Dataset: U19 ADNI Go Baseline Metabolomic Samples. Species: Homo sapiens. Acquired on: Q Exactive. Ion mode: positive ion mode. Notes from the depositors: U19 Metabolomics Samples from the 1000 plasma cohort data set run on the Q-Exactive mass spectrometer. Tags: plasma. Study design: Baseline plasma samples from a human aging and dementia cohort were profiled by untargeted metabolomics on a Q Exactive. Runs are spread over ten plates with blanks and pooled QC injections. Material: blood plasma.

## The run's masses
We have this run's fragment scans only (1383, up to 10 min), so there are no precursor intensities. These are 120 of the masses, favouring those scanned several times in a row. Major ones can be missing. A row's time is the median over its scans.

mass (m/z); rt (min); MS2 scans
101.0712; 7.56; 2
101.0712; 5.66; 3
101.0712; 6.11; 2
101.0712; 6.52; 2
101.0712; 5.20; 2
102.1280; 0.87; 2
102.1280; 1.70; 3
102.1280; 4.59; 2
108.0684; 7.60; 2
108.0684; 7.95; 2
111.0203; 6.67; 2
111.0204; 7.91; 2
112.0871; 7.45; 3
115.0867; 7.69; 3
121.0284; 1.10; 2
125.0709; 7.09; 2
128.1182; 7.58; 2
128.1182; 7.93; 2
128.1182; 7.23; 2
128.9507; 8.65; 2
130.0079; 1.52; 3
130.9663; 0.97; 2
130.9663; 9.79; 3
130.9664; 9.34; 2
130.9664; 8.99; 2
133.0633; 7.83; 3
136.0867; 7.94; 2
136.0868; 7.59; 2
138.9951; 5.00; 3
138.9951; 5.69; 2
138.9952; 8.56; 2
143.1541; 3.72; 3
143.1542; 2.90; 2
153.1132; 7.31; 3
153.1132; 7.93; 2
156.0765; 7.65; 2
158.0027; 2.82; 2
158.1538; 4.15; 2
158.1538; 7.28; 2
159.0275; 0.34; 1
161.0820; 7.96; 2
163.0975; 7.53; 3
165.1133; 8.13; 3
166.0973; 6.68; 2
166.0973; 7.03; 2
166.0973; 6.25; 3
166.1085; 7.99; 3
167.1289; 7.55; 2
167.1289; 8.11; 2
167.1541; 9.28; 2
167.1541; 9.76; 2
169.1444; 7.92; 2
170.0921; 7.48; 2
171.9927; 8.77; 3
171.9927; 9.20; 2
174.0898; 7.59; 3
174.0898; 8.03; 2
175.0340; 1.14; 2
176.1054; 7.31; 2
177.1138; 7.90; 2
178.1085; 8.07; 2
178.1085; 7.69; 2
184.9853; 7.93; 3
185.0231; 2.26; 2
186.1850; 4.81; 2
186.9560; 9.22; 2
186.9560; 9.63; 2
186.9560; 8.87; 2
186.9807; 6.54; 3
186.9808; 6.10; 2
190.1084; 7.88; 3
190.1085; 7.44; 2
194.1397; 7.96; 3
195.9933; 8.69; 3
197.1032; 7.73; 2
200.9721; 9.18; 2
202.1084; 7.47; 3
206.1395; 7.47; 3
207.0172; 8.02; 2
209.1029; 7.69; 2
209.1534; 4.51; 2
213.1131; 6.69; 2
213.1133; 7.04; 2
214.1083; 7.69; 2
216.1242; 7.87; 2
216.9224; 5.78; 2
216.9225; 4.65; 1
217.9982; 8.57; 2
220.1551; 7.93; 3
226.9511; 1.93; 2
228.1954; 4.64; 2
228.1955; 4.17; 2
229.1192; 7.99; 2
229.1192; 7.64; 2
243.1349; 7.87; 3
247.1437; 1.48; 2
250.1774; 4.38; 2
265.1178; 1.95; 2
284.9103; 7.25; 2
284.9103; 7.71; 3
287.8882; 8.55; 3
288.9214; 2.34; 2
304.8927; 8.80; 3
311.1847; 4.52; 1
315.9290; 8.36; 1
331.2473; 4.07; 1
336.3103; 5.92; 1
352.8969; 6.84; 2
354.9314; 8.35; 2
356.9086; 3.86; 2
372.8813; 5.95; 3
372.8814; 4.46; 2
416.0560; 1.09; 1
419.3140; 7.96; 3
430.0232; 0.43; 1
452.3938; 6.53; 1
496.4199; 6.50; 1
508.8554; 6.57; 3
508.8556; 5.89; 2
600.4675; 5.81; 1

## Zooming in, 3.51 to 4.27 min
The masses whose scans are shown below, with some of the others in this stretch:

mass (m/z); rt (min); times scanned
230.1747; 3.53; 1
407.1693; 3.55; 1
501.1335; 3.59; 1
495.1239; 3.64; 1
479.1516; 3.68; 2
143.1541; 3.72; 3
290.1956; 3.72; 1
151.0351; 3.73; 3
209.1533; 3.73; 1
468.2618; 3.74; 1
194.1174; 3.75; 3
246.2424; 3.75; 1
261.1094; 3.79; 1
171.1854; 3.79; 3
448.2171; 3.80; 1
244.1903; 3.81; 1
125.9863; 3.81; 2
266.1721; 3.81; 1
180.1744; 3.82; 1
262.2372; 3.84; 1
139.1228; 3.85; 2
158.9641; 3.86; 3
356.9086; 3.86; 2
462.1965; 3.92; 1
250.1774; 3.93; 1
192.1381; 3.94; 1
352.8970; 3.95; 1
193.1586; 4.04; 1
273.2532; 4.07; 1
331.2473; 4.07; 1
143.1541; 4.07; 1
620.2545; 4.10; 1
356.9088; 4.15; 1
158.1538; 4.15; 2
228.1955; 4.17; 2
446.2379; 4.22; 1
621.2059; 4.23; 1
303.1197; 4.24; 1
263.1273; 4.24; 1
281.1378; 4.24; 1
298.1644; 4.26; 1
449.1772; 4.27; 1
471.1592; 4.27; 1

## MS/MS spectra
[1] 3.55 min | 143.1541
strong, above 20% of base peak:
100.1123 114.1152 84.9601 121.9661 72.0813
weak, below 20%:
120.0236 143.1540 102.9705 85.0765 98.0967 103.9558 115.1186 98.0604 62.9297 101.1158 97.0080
Likely formula C8H18N2 ([M+H]+, ion C8H19N2+). Confidence 0.74.
Fragment ions: 72.0813 C4H10N+ (C4H9N lost); 85.0765 C4H9N2+ (C4H10 lost); 98.0967 C6H12N+ (C2H7N lost); 100.1123 C6H14N+ (C2H5N lost); 143.1540 precursor

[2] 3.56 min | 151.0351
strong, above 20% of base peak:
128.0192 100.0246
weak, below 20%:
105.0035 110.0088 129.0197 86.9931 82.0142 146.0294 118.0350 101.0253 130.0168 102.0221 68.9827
Probably not a sample metabolite as such: magnesium adduct ion, MgC5H7N2O2+. Confidence 0.79.

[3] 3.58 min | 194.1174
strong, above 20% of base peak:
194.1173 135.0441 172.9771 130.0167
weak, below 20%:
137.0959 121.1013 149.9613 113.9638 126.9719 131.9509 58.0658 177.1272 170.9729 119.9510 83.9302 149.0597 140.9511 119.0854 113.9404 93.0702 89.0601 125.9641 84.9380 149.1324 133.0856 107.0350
Likely formula C11H15NO2 ([M+H]+, ion C11H16NO2+).

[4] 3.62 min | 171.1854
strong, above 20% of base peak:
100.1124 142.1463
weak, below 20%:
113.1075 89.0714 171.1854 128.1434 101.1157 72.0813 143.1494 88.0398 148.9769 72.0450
Likely formula C10H22N2 ([M+H]+, ion C10H23N2+). Confidence 0.89.
Fragment ions: 72.0813 C4H10N+ (C6H13N lost); 100.1124 C6H14N+ (C4H9N lost); 113.1075 C6H13N2+ (C4H10 lost); 128.1434 C8H18N+ (C2H5N lost); 171.1854 precursor
Possible structures for C10H22N2 [M+H]+ (probability): N,N,N',N'-tetraethylethene-1,2-diamine, CCN(C=CN(CC)CC)CC 17%; not listed 83%

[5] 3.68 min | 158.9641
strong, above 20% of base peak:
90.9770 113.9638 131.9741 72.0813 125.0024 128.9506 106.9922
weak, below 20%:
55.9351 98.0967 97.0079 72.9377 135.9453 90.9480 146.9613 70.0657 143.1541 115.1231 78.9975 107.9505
Likely salt cluster ion. A better scan would help confirm this. Confidence 0.78.

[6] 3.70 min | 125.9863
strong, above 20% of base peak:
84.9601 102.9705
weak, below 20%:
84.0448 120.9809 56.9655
Probably not a sample metabolite as such: calcium adduct ion, CaC3H4NO2+. Confidence 0.65.

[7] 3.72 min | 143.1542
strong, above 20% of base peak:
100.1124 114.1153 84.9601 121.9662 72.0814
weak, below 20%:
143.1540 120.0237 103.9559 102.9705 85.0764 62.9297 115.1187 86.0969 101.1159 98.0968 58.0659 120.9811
Likely formula C8H18N2 ([M+H]+, ion C8H19N2+). Confidence 0.74.
Fragment ions: 58.0659 C3H8N+ (C5H11N lost); 72.0814 C4H10N+ (C4H9N lost); 85.0764 C4H9N2+ (C4H10 lost); 86.0969 C5H12N+ (C3H7N lost); 98.0968 C6H12N+ (C2H7N lost); 100.1124 C6H14N+ (C2H5N lost); 143.1540 precursor

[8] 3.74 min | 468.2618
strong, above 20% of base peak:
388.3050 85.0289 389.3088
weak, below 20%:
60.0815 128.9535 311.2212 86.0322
Precursor loses SO3 to 388.3050. Fragments with one fitting formula: 85.0289 C4H5O2+. Ranked ion formulas (unconfirmed): C21H42NO8S+, score 0.18. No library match.

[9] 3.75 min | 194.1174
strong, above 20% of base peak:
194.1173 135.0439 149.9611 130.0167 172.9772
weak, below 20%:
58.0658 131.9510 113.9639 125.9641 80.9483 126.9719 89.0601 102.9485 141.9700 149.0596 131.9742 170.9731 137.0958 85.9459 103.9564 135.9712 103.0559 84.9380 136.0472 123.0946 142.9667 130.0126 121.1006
Composition C11H16NO2+; not identified further. A better scan would help confirm this.

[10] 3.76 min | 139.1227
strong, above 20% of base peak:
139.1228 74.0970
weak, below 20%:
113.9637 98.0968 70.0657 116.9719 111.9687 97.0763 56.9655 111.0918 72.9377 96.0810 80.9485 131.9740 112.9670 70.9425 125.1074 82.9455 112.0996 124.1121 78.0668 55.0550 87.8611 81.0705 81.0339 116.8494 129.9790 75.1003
Best ion formula, uncertain: C8H15N2+. This spectrum alone may not be enough to confirm it. Confidence 0.73.
Fragment ions: 55.0550 C4H7+ (C4H8N2 lost); 70.0657 C4H8N+ (C4H7N lost); 74.0970 C4H12N+ (C4H3N lost); 81.0705 C6H9+ (C2H6N2 lost); 96.0810 C6H10N+ (C2H5N lost); 97.0763 C5H9N2+ (C3H6 lost); 98.0968 C6H12N+ (C2H3N lost); 111.0918 C6H11N2+ (C2H4 lost); 125.1074 C7H13N2+ (CH2 lost); 139.1228 precursor

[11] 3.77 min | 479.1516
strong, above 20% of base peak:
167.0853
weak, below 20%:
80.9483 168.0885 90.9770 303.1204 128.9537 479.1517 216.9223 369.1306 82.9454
Likely formula C21H28O11 ([M+Na]+, ion C21H28NaO11+). A better scan would help confirm this. Confidence 0.79.
Fragment ions: 167.0853 C13H11+; 303.1204 C15H20NaO5+; 369.1306 C19H22NaO6+; 479.1517 precursor

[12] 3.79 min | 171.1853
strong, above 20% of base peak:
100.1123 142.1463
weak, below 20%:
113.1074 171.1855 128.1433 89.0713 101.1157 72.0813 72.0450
Likely formula C10H22N2 ([M+H]+, ion C10H23N2+). Confidence 0.89.
Fragment ions: 72.0813 C4H10N+ (C6H13N lost); 100.1123 C6H14N+ (C4H9N lost); 113.1074 C6H13N2+ (C4H10 lost); 128.1433 C8H18N+ (C2H5N lost); 171.1855 precursor
Possible structures for C10H22N2 [M+H]+ (probability): N,N,N',N'-tetraethylethene-1,2-diamine, CCN(C=CN(CC)CC)CC 17%; not listed 83%

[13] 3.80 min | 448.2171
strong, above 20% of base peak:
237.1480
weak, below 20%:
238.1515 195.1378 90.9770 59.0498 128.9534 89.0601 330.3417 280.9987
Best ion formula, uncertain: C20H34NO10+. This ion alone may not settle the call. Confidence 0.66.
Fragment ions: 59.0498 C3H7O+; 89.0601 C4H9O2+; 195.1378 C12H19O2+; 237.1480 C14H21O3+

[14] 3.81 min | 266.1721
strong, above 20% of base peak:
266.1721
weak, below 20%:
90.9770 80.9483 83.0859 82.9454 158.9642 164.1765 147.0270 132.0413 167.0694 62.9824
Best ion formula, uncertain: C13H25NNaO3+. This ion alone may not settle the call.

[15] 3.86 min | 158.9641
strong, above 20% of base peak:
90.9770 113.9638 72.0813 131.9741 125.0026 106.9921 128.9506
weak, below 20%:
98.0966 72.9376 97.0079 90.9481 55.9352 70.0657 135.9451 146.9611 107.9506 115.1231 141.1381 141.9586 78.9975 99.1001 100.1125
Likely salt cluster ion. A better scan would help confirm this. Confidence 0.78.

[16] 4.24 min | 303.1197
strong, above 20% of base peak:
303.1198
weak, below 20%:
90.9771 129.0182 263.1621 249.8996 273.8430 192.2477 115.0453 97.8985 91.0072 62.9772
Composition C15H20NaO5+; not identified further. This ion alone may not settle the call.

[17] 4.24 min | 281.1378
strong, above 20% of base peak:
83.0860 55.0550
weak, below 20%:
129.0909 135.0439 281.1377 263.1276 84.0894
Tentatively 3-(4-carboxy-4-methylpentoxy)-4-methylbenzoic acid, Cc1ccc(C(=O)O)cc1OCCCC(C)(C)C(=O)O or a related isomer (C15H20O5, [M+H]+). Confidence 0.52.
Fragment ions: 55.0550 C4H7+; 83.0860 C6H11+; 129.0909 C7H13O2+; 135.0439 C8H7O2+; 263.1276 C15H19O4+ (H2O lost); 281.1377 precursor
Possible structures for C15H20O5 [M+H]+ (probability): 3-(4-carboxy-4-methylpentoxy)-4-methylbenzoic acid, Cc1ccc(C(=O)O)cc1OCCCC(C)(C)C(=O)O 39%; not listed 61%

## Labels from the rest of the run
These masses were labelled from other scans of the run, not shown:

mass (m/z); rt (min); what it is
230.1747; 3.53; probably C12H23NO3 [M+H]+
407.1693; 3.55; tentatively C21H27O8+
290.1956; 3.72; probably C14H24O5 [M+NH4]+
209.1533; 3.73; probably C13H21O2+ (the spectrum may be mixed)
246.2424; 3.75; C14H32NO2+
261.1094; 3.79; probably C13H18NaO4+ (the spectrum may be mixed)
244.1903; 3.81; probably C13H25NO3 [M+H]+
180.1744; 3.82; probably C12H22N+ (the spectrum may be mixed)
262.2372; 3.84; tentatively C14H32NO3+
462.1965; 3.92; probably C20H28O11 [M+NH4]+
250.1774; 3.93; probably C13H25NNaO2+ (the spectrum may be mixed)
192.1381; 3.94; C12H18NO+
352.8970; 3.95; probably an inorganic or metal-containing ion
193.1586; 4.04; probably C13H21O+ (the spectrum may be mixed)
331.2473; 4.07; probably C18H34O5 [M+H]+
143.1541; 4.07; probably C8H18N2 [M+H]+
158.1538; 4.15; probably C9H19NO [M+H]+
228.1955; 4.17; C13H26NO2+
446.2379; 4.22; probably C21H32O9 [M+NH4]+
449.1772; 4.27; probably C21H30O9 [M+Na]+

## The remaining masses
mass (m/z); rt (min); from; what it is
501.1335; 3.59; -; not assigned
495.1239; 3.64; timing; probably [M+K]+ of the molecule that gives 479.1516 (C21H28O11)
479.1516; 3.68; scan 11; probably C21H28O11 [M+Na]+
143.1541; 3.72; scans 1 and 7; probably C8H18N2 [M+H]+
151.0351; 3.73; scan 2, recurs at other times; probably a magnesium adduct ion (perhaps background, or a peak's tail)
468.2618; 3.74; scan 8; not assigned
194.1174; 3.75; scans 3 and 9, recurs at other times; probably C11H15NO2 [M+H]+ (perhaps background, or a peak's tail)
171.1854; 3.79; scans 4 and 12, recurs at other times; probably C10H22N2 [M+H]+ (perhaps background, or a peak's tail)
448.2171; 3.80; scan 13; tentatively C20H34NO10+
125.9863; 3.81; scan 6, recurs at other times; probably a calcium adduct ion (perhaps background, or a peak's tail)
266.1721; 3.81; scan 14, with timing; probably [M+Na]+ of the molecule that gives 244.1903 (C13H25NO3)
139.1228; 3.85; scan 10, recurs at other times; tentatively C8H15N2+ (perhaps background, or a peak's tail)
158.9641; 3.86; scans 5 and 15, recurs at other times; probably a salt cluster ion (perhaps background, or a peak's tail)
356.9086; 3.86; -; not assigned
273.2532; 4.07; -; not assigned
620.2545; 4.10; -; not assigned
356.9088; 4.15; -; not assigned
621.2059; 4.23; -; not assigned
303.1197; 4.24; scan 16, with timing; probably [M+Na]+ of the molecule that gives 281.1378 (C15H20O5)
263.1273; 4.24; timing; probably [M+H-H2O]+ of the molecule that gives 281.1378 (C15H20O5)
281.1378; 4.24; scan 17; tentatively 3-(4-carboxy-4-methylpentoxy)-4-methylbenzoic acid or an isomer, C15H20O5 [M+H]+
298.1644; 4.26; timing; probably [M+NH4]+ of the molecule that gives 281.1378 (C15H20O5)
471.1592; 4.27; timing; probably [M+2Na-H]+ of the molecule that gives 449.1772 (C21H30O9)

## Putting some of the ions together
- At 3.68 min, 2 masses probably come from one molecule, C21H28O11: 479.1516 [M+Na]+ and 495.1239 [M+K]+.
- At 3.81 min, 2 masses probably come from one molecule, C13H25NO3: 244.1903 [M+H]+ and 266.1721 [M+Na]+.
- At 4.24 min, 4 masses probably come from one molecule, tentatively 3-(4-carboxy-4-methylpentoxy)-4-methylbenzoic acid or an isomer (C15H20O5): 281.1378 [M+H]+, 303.1197 [M+Na]+, 298.1644 [M+NH4]+ and 263.1273 [M+H-H2O]+.
- At 4.27 min, 2 masses probably come from one molecule, C21H30O9: 449.1772 [M+Na]+ and 471.1592 [M+2Na-H]+.